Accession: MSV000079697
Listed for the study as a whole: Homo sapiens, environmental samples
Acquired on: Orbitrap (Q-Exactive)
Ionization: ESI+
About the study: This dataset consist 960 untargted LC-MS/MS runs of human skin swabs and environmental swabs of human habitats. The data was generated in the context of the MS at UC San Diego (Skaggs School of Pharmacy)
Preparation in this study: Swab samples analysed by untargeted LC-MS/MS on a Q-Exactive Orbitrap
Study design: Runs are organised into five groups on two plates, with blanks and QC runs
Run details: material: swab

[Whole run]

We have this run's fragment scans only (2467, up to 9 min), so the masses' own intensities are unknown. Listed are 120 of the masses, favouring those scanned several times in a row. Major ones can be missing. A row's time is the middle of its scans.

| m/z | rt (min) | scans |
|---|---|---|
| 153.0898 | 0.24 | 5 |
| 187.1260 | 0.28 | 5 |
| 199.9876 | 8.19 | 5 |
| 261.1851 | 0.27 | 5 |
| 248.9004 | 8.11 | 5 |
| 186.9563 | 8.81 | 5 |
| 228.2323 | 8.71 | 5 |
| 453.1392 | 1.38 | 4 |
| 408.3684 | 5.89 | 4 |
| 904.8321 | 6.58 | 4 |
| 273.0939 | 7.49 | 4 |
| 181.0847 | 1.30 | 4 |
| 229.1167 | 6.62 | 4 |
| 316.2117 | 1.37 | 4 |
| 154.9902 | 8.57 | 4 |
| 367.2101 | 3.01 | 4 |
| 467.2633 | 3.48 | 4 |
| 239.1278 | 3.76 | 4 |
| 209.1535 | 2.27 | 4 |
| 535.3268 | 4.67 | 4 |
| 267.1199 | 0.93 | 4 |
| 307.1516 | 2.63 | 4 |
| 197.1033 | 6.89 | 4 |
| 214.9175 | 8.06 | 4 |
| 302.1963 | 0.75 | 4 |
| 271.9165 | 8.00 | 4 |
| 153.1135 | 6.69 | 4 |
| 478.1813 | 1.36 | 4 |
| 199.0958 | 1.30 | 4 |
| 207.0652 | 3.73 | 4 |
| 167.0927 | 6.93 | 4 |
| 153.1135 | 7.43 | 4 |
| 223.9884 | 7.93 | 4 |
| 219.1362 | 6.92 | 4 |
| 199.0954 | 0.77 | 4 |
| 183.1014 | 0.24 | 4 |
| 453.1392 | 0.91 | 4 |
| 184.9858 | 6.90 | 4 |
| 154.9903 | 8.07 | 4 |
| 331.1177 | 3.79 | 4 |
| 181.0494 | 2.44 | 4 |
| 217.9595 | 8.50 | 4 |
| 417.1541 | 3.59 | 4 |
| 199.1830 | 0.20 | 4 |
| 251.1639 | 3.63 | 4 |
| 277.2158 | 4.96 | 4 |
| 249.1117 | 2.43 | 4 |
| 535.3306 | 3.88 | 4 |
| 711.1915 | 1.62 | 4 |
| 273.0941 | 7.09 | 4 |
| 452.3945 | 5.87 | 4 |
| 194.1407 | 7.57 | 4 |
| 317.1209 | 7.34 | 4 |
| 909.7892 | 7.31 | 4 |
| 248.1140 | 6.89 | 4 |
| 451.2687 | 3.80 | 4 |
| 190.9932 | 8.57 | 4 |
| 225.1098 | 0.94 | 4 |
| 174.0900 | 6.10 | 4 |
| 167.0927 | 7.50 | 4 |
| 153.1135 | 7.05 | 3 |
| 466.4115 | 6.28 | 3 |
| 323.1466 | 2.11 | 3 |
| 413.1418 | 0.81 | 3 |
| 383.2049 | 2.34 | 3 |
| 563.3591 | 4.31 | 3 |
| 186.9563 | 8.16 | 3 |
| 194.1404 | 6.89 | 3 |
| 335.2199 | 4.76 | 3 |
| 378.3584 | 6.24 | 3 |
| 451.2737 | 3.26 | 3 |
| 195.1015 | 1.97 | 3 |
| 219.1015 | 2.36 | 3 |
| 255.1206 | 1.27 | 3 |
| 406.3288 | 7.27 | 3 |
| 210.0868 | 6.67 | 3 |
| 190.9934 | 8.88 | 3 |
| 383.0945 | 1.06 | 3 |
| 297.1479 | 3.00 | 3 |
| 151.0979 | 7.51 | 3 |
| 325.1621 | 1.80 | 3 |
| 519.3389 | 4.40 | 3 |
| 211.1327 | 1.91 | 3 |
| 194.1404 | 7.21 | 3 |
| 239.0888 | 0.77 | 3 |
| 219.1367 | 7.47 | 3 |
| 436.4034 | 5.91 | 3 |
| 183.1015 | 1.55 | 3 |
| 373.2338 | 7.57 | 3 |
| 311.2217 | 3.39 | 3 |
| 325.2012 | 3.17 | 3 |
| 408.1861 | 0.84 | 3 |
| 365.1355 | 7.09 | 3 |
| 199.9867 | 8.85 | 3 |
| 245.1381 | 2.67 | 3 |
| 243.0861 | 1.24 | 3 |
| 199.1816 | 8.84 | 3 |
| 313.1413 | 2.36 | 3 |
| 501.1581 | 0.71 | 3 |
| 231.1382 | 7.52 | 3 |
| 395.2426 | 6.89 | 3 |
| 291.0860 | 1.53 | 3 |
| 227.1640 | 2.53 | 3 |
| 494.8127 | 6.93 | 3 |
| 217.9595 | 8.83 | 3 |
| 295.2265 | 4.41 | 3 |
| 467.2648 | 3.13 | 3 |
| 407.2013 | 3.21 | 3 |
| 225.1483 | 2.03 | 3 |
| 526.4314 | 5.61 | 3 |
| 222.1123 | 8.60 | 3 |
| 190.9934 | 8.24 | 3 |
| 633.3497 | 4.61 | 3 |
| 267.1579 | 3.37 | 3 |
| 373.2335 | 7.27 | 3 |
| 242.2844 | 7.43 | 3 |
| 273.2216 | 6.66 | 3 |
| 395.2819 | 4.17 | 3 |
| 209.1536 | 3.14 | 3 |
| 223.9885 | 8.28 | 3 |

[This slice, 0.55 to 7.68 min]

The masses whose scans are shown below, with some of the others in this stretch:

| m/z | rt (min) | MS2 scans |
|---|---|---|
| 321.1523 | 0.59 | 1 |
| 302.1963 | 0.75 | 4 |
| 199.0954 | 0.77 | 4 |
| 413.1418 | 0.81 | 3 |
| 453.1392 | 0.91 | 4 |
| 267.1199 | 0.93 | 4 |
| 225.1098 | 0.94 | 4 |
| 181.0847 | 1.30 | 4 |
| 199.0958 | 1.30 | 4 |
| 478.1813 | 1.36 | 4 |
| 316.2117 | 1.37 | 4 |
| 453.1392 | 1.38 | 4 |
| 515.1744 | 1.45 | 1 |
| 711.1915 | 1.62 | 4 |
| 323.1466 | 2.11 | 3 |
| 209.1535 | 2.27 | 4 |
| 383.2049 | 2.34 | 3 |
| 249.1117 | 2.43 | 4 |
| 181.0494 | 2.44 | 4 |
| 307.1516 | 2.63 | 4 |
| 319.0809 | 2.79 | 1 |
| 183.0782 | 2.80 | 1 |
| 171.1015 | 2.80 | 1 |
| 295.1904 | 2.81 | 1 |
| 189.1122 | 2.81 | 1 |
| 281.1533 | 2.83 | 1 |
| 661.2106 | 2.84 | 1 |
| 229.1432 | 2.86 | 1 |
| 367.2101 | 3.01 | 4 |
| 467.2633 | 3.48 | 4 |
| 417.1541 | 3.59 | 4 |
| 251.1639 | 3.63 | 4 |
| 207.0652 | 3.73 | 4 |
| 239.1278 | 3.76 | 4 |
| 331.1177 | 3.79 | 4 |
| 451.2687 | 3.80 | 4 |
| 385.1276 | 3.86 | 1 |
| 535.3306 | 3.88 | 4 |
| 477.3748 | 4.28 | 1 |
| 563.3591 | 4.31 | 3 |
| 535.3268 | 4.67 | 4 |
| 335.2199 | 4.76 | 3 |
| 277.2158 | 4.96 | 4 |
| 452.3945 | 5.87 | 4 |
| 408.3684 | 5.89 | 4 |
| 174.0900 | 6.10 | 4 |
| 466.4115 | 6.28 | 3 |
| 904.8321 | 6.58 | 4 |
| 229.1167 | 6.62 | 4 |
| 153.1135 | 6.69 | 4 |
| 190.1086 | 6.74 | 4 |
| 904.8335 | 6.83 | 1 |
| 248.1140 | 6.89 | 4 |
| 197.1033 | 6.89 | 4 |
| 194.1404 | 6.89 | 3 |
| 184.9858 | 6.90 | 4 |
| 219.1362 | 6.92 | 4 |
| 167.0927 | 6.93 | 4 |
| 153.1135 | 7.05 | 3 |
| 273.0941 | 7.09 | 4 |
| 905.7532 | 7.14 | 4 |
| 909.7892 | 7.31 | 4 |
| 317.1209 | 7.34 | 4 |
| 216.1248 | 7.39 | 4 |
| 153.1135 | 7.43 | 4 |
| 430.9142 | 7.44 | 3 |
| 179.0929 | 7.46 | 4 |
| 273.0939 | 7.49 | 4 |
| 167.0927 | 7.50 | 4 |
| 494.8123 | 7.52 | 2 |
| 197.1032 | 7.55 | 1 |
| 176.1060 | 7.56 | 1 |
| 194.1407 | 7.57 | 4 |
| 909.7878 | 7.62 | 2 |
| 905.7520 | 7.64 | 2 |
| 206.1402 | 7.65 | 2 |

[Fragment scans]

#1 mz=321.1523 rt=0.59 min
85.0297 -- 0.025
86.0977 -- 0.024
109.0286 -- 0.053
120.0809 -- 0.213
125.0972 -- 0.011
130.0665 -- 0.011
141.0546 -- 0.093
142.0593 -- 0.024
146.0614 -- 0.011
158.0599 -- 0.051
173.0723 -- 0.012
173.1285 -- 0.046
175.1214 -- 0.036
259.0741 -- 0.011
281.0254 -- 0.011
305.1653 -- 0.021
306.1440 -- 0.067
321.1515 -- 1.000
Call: Fragments with one fitting formula: 173.1285 C8H17N2O2+, 141.0546 C7H9O3+, 120.0809 C8H10N+, 109.0286 C6H5O2+. Often a marker: 120.0809 (phenylalanine immonium); isomers are possible.

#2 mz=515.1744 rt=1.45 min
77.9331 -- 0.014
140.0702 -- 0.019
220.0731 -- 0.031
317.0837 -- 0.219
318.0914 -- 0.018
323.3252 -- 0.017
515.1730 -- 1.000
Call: Best ion formula, uncertain: C21H32NaO13+. This scan alone may not settle the call. Confidence 0.81.
Annotated peaks:
  220.0731 = C12H12O4+•
  317.0837 = C11H18NaO9+ (C10H14O4 lost)
  515.1730 = C21H32NaO13+ (precursor)
Chance of each structure for C21H32O13 [M+Na]+:
  COc1cc(COC2OC(COC3OCC(O)(CO)C3O)C(O)C(O)C2O)cc(OC)c1OC (0.20)
  something else (0.80)

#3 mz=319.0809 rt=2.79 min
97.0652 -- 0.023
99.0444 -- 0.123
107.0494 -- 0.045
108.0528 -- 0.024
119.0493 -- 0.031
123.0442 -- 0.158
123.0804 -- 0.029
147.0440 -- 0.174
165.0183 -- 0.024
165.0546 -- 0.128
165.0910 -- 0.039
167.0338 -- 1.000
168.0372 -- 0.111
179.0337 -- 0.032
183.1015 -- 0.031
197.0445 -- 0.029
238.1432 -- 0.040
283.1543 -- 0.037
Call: Ion C16H15O7+, likely [M+H]+ of C16H14O7; structure open. Confidence 0.99. Class: Flavonoids.
Annotated peaks:
  99.0444 = C5H7O2+
  107.0494 = C7H7O+
  123.0442 = C7H7O2+ (C9H8O5 lost)
  147.0440 = C9H7O2+ (C7H8O5 lost)
  165.0546 = C9H9O3+ (C7H6O4 lost)
  167.0338 = C8H7O4+ (C8H8O3 lost)
Chance of each structure for C16H14O7 [M+H]+:
  O=Cc1c(O)cc(O)c2c1OC(c1ccc(O)c(O)c1)C(O)C2 (0.09)
  O=Cc1c(O)cc2c(c1O)CC(O)C(c1ccc(O)c(O)c1)O2 (0.08)
  something else (0.83)

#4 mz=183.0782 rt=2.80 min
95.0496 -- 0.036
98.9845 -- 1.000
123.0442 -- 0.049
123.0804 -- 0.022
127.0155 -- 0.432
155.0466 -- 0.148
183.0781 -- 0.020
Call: C6H15O4P, seen as [M+H]+; assigned to Triethyl phosphate, CCOP(=O)(OCC)OCC. Confidence 0.97. Class: Organic phosphoric acids and derivatives.
Annotated peaks:
  98.9845 = H4O4P+ (C6H12 lost)
  127.0155 = C2H8O4P+ (C4H8 lost)
  155.0466 = C4H12O4P+ (C2H4 lost)
  183.0781 = C6H16O4P+ (precursor)
Chance of each structure for C6H15O4P [M+H]+:
  Triethyl phosphate, CCOP(=O)(OCC)OCC (0.97)
  something else (0.03)

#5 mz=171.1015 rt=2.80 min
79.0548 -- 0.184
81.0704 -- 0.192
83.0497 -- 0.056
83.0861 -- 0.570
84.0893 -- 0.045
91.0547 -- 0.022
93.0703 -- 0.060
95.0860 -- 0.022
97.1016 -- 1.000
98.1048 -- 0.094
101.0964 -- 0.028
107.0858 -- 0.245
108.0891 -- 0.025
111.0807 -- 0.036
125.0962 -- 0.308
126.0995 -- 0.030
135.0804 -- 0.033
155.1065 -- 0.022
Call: Ion formula C9H15O3+; adduct and structure open. Confidence 1.00.
Annotated peaks:
  79.0548 = C6H7+ (C3H8O3 lost)
  81.0704 = C6H9+ (C3H6O3 lost)
  83.0497 = C5H7O+ (C4H8O2 lost)
  83.0861 = C6H11+ (C3H4O3 lost)
  93.0703 = C7H9+ (C2H6O3 lost)
  97.1016 = C7H13+ (C2H2O3 lost)
  107.0858 = C8H11+ (CH2O2 + H2O lost)

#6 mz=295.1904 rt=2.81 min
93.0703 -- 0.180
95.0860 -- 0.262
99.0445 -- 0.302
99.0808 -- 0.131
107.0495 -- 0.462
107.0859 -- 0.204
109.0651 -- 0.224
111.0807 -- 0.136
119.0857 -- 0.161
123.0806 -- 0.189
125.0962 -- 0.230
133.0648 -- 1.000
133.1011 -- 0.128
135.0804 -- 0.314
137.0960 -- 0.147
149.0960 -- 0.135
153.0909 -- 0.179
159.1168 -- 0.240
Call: Ion C17H27O4+, likely [M+H]+ of C17H26O4; structure open. Confidence 0.98.
Annotated peaks:
  93.0703 = C7H9+
  95.0860 = C7H11+
  99.0445 = C5H7O2+ (C12H20O2 lost)
  99.0808 = C6H11O+ (C11H16O3 lost)
  107.0495 = C7H7O+ (C10H20O3 lost)
  107.0859 = C8H11+ (C9H16O4 lost)
  109.0651 = C7H9O+ (C10H18O3 lost)
  111.0807 = C7H11O+ (C10H16O3 lost)
  119.0857 = C9H11+ (C8H16O4 lost)
  133.0648 = C9H9O+ (C8H18O3 lost)
  133.1011 = C10H13+ (C7H14O4 lost)
  137.0960 = C9H13O+ (C8H14O3 lost)
  149.0960 = C10H13O+ (C7H14O3 lost)
  153.0909 = C9H13O2+ (C8H14O2 lost)
  159.1168 = C12H15+ (C5H12O4 lost)

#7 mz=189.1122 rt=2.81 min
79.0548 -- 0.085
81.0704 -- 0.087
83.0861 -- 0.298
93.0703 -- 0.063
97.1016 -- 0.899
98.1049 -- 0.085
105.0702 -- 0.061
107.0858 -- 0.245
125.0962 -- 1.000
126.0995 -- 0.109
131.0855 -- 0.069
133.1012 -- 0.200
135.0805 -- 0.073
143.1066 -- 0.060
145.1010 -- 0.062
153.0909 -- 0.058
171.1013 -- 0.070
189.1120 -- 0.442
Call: Ion C9H17O4+, likely [M+H]+ of C9H16O4; structure open. Confidence 0.94. Class: Fatty Acyls.
Annotated peaks:
  79.0548 = C6H7+
  81.0704 = C6H9+ (C3H8O4 lost)
  83.0861 = C6H11+ (C3H6O4 lost)
  93.0703 = C7H9+
  97.1016 = C7H13+ (C2H4O4 lost)
  105.0702 = C8H9+
  107.0858 = C8H11+
  143.1066 = C8H15O2+ (CH2O2 lost)
  153.0909 = C9H13O2+ (2 H2O lost)
  171.1013 = C9H15O3+ (H2O lost)
  189.1120 = C9H17O4+ (precursor)
Chance of each structure for C9H16O4 [M+H]+:
  Azelaic acid, O=C(O)CCCCCCCC(=O)O (0.49)
  3-ethylheptanedioic acid, CCC(CCCC(=O)O)CC(=O)O (0.03)
  3,4-dimethylheptanedioic acid, CC(CCC(=O)O)C(C)CC(=O)O (0.03)
  something else (0.45)

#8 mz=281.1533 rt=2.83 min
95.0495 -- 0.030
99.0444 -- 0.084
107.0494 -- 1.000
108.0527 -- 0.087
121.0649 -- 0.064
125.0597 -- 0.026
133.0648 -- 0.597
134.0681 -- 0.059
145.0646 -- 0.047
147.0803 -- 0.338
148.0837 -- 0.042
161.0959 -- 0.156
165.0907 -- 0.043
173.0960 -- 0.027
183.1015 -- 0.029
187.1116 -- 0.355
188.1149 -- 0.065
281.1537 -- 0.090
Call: Ion formula C19H21O2+; adduct and structure open. Confidence 0.98.
Annotated peaks:
  99.0444 = C5H7O2+ (C14H14 lost)
  107.0494 = C7H7O+ (C12H14O lost)
  121.0649 = C8H9O+ (C11H12O lost)
  133.0648 = C9H9O+ (C10H12O lost)
  145.0646 = C10H9O+ (C9H12O lost)
  147.0803 = C10H11O+ (C9H10O lost)
  161.0959 = C11H13O+ (C8H8O lost)
  165.0907 = C10H13O2+ (C9H8 lost)
  187.1116 = C13H15O+ (C6H6O lost)
  281.1537 = C19H21O2+ (precursor)

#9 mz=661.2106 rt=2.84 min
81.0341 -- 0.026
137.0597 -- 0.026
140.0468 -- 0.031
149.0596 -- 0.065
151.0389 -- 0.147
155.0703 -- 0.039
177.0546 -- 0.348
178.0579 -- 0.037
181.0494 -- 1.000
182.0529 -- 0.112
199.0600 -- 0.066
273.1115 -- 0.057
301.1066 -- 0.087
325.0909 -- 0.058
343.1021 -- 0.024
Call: Ion formula C32H37O15+; adduct and structure open. Confidence 0.98.
Annotated peaks:
  149.0596 = C9H9O2+
  151.0389 = C8H7O3+
  177.0546 = C10H9O3+
  181.0494 = C9H9O4+
  199.0600 = C9H11O5+
  273.1115 = C16H17O4+
  301.1066 = C17H17O5+
  325.0909 = C15H17O8+

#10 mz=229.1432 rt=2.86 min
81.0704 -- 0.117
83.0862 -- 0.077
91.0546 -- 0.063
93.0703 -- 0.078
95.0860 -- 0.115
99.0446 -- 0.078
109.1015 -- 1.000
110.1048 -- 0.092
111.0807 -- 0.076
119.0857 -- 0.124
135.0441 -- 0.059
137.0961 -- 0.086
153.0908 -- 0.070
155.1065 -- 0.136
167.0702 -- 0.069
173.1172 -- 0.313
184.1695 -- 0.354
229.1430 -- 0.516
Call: Ion C12H21O4+, likely [M+H]+ of C12H20O4; structure open. Confidence 0.97.
Annotated peaks:
  81.0704 = C6H9+ (C6H12O4 lost)
  83.0862 = C6H11+ (C6H10O4 lost)
  91.0546 = C7H7+
  93.0703 = C7H9+ (C5H12O4 lost)
  95.0860 = C7H11+ (C5H10O4 lost)
  99.0446 = C5H7O2+ (C7H14O2 lost)
  109.1015 = C8H13+ (C4H8O4 lost)
  111.0807 = C7H11O+ (C5H10O3 lost)
  119.0857 = C9H11+
  137.0961 = C9H13O+ (C3H8O3 lost)
  153.0908 = C9H13O2+ (C3H8O2 lost)
  155.1065 = C9H15O2+ (C3H6O2 lost)
  167.0702 = C9H11O3+
  173.1172 = C9H17O3+ (C3H4O lost)
  229.1430 = C12H21O4+ (precursor)

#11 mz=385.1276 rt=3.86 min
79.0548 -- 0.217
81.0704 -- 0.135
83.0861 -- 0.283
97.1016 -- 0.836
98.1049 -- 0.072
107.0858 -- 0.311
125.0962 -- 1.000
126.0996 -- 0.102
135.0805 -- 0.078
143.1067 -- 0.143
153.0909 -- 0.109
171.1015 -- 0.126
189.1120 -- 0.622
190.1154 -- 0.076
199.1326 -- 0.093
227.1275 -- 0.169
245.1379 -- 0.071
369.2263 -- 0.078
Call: Best ion formula, uncertain: C21H21O7+. This ion alone may not settle the call. Confidence 0.56.
Annotated peaks:
  79.0548 = C6H7+
  81.0704 = C6H9+
  83.0861 = C6H11+
  97.1016 = C7H13+
  107.0858 = C8H11+
  153.0909 = C9H13O2+
  171.1015 = C9H15O3+

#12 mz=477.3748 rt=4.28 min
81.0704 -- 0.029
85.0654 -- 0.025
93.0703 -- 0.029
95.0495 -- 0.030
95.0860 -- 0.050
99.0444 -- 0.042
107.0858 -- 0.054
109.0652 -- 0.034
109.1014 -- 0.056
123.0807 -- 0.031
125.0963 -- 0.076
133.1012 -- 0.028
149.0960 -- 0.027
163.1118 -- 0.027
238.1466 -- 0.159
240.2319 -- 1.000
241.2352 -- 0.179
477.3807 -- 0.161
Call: Fragments with one fitting formula: 109.1014 C8H13+, 107.0858 C8H11+.

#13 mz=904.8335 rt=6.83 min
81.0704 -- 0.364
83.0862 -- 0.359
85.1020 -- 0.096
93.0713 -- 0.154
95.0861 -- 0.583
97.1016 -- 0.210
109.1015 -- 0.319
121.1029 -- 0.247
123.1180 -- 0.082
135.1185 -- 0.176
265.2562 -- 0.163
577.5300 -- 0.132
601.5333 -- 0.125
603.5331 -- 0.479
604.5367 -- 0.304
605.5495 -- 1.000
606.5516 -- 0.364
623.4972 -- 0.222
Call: [M+NH4]+ of TG 54:2, C57H106O6 (rule-based lipid annotation).
Annotated peaks:
  81.0704 = C6H9+
  83.0862 = C6H11+
  85.1020 = C6H13+
  95.0861 = C7H11+
  97.1016 = C7H13+
  109.1015 = C8H13+
  603.5331 = C39H71O4+
  605.5495 = C39H73O4+

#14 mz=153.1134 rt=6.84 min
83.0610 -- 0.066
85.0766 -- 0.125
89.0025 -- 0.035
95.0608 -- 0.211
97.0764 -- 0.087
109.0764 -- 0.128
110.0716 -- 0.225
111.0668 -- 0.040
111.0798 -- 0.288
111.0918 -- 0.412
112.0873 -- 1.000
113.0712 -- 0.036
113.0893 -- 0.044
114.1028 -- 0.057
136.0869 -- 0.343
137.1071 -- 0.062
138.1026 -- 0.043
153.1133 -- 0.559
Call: Ion formula C7H13N4+; adduct and structure open. Confidence 1.00.
Annotated peaks:
  83.0610 = C4H7N2+ (C3H6N2 lost)
  85.0766 = C4H9N2+ (C3H4N2 lost)
  95.0608 = C5H7N2+ (C2H6N2 lost)
  97.0764 = C5H9N2+ (C2H4N2 lost)
  109.0764 = C6H9N2+ (CH4N2 lost)
  110.0716 = C5H8N3+ (C2H5N lost)
  111.0668 = C4H7N4+ (C3H6 lost)
  111.0918 = C6H11N2+ (CH2N2 lost)
  112.0873 = C5H10N3+ (C2H3N lost)
  114.1028 = C5H12N3+ (C2HN lost)
  136.0869 = C7H10N3+ (NH3 lost)
  153.1133 = C7H13N4+ (precursor)

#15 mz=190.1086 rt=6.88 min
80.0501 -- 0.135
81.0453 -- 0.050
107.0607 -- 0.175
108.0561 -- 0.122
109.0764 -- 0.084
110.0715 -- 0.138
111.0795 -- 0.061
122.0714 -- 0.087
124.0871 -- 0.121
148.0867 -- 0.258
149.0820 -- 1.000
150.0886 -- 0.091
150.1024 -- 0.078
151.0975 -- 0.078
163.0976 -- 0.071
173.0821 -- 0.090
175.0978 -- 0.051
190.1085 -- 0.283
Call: Ion formula C9H12N5+; adduct and structure open. Confidence 0.97.
Annotated peaks:
  80.0501 = C5H6N+ (C4H6N4 lost)
  81.0453 = C4H5N2+ (C5H7N3 lost)
  107.0607 = C6H7N2+ (C3H5N3 lost)
  108.0561 = C5H6N3+ (C4H6N2 lost)
  109.0764 = C6H9N2+ (C3H3N3 lost)
  110.0715 = C5H8N3+ (C4H4N2 lost)
  122.0714 = C6H8N3+ (C3H4N2 lost)
  124.0871 = C6H10N3+ (C3H2N2 lost)
  148.0867 = C8H10N3+ (CH2N2 lost)
  149.0820 = C7H9N4+ (C2H3N lost)
  150.1024 = C8H12N3+ (CN2 lost)
  151.0975 = C7H11N4+ (C2HN lost)
  163.0976 = C8H11N4+ (HCN lost)
  173.0821 = C9H9N4+ (NH3 lost)
  190.1085 = C9H12N5+ (precursor)

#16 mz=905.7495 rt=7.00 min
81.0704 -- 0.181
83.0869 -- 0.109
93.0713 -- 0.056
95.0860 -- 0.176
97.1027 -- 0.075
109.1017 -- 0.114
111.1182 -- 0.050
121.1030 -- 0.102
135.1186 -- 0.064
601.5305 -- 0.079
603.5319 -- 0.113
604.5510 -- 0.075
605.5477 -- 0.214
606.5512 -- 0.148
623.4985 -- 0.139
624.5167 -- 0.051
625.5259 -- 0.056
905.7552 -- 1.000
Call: Ion formula C57H100NaO6+; adduct and structure open. What was isolated is the M+2 isotope of that ion.

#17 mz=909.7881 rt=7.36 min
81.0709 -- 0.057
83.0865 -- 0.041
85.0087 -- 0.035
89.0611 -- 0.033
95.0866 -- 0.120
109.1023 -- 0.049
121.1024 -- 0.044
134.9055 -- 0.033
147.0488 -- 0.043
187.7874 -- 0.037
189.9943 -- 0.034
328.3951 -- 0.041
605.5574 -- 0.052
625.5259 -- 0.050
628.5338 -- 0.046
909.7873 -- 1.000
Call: Best ion formula, uncertain: C59H105O6+. This scan alone may not settle the call.

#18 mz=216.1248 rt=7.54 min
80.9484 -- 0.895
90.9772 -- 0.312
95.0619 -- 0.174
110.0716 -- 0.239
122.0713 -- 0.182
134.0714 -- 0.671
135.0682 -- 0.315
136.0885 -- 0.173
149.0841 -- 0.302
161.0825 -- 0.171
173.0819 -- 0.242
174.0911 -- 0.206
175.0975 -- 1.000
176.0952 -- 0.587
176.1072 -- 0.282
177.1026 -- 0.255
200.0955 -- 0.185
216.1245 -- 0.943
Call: Ion formula C11H14N5+; adduct and structure open. This scan alone may not settle the call.

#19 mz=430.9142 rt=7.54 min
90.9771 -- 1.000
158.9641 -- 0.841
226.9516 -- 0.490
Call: Reads as salt cluster ion. Confidence 0.84.

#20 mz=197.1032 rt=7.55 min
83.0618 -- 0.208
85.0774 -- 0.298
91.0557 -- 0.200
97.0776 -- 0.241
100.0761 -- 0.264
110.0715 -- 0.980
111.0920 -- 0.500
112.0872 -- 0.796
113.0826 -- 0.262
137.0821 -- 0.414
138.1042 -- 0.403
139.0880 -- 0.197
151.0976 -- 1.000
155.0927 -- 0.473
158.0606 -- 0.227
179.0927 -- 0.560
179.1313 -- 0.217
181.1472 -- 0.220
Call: Ion C8H13N4O2+, likely [M+H]+ of C8H12N4O2; structure open. Confidence 0.83.
Annotated peaks:
  100.0761 = C5H10NO+ (C3H3N3O lost)
  110.0715 = C5H8N3+ (C3H5NO2 lost)
  111.0920 = C6H11N2+ (C2H2N2O2 lost)
  112.0872 = C5H10N3+ (C3H3NO2 lost)
  113.0826 = C4H9N4+ (C4H4O2 lost)
  137.0821 = C6H9N4+ (C2H4O2 lost)
  151.0976 = C7H11N4+ (CH2O2 lost)
  155.0927 = C6H11N4O+ (C2H2O lost)
  179.0927 = C8H11N4O+ (H2O lost)
Chance of each structure for C8H12N4O2 [M+H]+:
  2-acetamido-3-(1H-imidazol-5-yl)propanamide, CC(=O)NC(Cc1cnc[nH]1)C(N)=O (0.09)
  N-acetyl-2-amino-3-(1H-imidazol-5-yl)propanamide, CC(=O)NC(=O)C(N)Cc1cnc[nH]1 (0.06)
  CC(=N)NC(Cc1cnc[nH]1)C(=O)O (in silico) (0.03)
  something else (0.82)

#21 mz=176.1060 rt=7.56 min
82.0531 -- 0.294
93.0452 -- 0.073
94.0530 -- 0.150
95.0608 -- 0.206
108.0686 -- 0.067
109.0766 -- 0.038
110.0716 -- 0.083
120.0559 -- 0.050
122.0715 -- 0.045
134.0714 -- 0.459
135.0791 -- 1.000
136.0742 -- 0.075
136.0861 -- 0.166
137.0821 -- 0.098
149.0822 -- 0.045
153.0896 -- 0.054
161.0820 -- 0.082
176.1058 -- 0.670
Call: Fragments with one fitting formula: 161.0820 C8H9N4+, 137.0821 C6H9N4+, 134.0714 C7H8N3+, 110.0716 C5H8N3+.

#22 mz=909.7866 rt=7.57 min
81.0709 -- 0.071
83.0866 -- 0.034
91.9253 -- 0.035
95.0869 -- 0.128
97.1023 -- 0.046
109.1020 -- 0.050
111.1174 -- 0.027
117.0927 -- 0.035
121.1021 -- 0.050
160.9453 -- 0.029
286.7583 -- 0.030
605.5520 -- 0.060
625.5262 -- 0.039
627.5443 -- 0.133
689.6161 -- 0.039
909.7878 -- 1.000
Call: Best ion formula, uncertain: C59H105O6+. This scan alone may not settle the call.

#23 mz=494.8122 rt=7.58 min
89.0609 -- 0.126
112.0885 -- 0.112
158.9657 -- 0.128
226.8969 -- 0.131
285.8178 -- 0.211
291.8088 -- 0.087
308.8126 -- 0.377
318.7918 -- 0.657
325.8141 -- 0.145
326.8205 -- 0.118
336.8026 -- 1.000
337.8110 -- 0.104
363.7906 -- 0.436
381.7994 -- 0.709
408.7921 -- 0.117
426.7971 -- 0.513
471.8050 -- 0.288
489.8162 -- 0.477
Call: Reads as inorganic or metal-containing ion. Confidence 0.80.

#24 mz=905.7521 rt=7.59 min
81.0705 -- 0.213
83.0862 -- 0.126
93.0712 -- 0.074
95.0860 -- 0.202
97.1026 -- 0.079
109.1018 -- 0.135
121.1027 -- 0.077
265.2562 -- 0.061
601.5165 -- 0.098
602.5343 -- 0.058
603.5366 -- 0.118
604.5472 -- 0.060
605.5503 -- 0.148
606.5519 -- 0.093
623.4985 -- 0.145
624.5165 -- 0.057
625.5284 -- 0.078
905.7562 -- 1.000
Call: Best ion formula, uncertain: C59H99O6+. What was isolated is the M+2 isotope of that ion.

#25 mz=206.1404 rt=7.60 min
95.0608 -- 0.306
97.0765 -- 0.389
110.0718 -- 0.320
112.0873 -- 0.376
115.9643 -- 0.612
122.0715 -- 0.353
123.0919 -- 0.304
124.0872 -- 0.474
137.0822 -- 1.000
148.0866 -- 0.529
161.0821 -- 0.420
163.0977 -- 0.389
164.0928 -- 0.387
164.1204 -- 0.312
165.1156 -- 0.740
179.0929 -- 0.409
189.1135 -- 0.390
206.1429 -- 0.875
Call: Precursor loses NH3 to 189.1135, C3H6 to 164.0928, C2H7N to 161.0821. Fragments with one fitting formula: 164.0928 C7H10N5+, 163.0977 C8H11N4+, 161.0821 C8H9N4+, 148.0866 C8H10N3+, 137.0822 C6H9N4+, 124.0872 C6H10N3+, 122.0715 C6H8N3+, 112.0873 C5H10N3+, 110.0718 C5H8N3+, 97.0765 C5H9N2+, 95.0608 C5H7N2+. Often a marker: 110.0718 (histidine immonium); isomers are possible.

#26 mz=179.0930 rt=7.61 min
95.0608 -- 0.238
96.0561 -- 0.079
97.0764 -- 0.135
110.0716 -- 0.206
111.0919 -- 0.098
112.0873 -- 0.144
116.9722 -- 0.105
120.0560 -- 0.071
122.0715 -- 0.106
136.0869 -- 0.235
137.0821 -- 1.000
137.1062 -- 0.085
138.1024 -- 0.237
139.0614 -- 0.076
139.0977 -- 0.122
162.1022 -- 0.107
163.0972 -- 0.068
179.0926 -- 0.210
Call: Ion C8H11N4O+, likely [M+H]+ of C8H10N4O; structure open. Confidence 0.83.
Annotated peaks:
  95.0608 = C5H7N2+ (C3H4N2O lost)
  96.0561 = C4H6N3+ (C4H5NO lost)
  97.0764 = C5H9N2+ (C3H2N2O lost)
  110.0716 = C5H8N3+ (C3H3NO lost)
  111.0919 = C6H11N2+ (C2N2O lost)
  112.0873 = C5H10N3+ (C3HNO lost)
  120.0560 = C6H6N3+ (C2H5NO lost)
  122.0715 = C6H8N3+ (C2H3NO lost)
  136.0869 = C7H10N3+ (HNCO lost)
  137.0821 = C6H9N4+ (C2H2O lost)
  139.0614 = C5H7N4O+ (C3H4 lost)
  179.0926 = C8H11N4O+ (precursor)

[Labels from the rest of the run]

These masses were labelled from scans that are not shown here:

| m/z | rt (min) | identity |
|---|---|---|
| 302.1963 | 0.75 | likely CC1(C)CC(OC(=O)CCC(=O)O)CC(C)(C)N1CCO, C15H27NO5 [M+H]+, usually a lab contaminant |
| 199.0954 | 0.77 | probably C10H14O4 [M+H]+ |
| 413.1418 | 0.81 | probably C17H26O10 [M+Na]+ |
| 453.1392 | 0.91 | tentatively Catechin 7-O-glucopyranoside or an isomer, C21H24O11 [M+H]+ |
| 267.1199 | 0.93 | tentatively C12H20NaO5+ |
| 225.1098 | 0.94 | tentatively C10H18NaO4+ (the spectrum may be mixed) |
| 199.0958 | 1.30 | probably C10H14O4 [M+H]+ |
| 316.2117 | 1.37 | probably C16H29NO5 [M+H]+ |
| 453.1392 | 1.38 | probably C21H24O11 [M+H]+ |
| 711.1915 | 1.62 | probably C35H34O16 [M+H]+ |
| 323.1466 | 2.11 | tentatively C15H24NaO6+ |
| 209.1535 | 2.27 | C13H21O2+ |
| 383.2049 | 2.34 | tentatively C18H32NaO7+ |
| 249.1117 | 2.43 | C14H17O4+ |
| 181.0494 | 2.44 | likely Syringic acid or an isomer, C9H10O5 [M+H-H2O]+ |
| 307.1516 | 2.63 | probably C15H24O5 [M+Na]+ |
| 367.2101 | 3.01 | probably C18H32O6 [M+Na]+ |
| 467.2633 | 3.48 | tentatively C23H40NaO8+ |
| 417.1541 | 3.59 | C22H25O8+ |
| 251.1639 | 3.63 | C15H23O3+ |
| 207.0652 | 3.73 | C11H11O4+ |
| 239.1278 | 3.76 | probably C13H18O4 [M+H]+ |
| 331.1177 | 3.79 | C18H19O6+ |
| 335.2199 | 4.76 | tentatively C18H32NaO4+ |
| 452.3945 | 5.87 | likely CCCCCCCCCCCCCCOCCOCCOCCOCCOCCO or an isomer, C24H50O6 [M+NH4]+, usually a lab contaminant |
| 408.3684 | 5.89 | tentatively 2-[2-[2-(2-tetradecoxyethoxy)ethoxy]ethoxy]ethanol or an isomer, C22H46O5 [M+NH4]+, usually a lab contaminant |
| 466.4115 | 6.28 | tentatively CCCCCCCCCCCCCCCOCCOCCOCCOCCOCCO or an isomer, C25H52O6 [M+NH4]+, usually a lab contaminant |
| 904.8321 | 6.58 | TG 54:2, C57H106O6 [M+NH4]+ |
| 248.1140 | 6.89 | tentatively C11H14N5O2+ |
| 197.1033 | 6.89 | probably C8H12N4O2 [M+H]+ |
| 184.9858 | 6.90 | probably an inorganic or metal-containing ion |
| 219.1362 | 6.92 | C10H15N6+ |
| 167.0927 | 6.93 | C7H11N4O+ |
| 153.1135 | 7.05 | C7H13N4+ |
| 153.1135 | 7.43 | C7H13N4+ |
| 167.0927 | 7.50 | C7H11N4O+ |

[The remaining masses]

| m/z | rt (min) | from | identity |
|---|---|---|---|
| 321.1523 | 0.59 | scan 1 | unassigned |
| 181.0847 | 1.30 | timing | probably [M+H-H2O]+ of the molecule that gives 199.0958 (C10H14O4) |
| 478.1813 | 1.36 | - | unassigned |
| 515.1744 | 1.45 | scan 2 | tentatively C21H32NaO13+ |
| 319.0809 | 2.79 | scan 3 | probably C16H14O7 [M+H]+ |
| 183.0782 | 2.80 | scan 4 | Triethyl phosphate, C6H15O4P [M+H]+, usually a lab contaminant |
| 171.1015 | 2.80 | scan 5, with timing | probably [M+H-H2O]+ of the molecule that gives 189.1122 (C9H16O4) |
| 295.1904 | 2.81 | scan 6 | probably C17H26O4 [M+H]+ |
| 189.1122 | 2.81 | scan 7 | probably C9H16O4 [M+H]+ |
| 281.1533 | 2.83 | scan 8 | C19H21O2+ |
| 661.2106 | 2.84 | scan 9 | C32H37O15+ |
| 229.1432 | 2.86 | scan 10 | probably C12H20O4 [M+H]+ |
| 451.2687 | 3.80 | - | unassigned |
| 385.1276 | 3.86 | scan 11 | tentatively C21H21O7+ |
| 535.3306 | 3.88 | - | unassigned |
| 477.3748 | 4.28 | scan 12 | unassigned |
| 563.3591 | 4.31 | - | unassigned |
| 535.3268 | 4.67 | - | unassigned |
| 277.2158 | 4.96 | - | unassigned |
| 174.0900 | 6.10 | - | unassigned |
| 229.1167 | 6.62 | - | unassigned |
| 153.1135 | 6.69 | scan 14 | C7H13N4+ |
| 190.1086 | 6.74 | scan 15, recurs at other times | C9H12N5+ (perhaps background, or a peak's tail) |
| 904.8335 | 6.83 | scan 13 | TG 54:2, C57H106O6 [M+NH4]+ |
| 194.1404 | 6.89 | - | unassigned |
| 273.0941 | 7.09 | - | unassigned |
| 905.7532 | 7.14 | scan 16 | perhaps an isotope peak of C57H100NaO6+ |
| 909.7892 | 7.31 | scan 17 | tentatively C59H105O6+ |
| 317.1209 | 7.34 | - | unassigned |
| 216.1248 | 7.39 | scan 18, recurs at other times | probably C11H14N5+ (perhaps background, or a peak's tail) |
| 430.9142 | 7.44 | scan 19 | probably a salt cluster ion |
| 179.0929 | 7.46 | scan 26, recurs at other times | probably C8H10N4O [M+H]+ (perhaps background, or a peak's tail) |
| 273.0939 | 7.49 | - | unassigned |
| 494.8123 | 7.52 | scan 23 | probably an inorganic or metal-containing ion |
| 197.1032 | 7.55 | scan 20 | probably C8H12N4O2 [M+H]+ |
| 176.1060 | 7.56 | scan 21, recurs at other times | unassigned (perhaps background, or a peak's tail) |
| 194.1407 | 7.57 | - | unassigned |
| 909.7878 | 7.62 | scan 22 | tentatively C59H105O6+ |
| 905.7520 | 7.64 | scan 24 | perhaps an isotope peak of C59H99O6+ |
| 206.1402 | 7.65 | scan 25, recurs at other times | unassigned (perhaps background, or a peak's tail) |

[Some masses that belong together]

- At 1.30 min, 2 masses probably come from one molecule, C10H14O4: 199.0958 [M+H]+ and 181.0847 [M+H-H2O]+.
- At 2.81 min, 2 masses probably come from one molecule, C9H16O4: 189.1122 [M+H]+ and 171.1015 [M+H-H2O]+.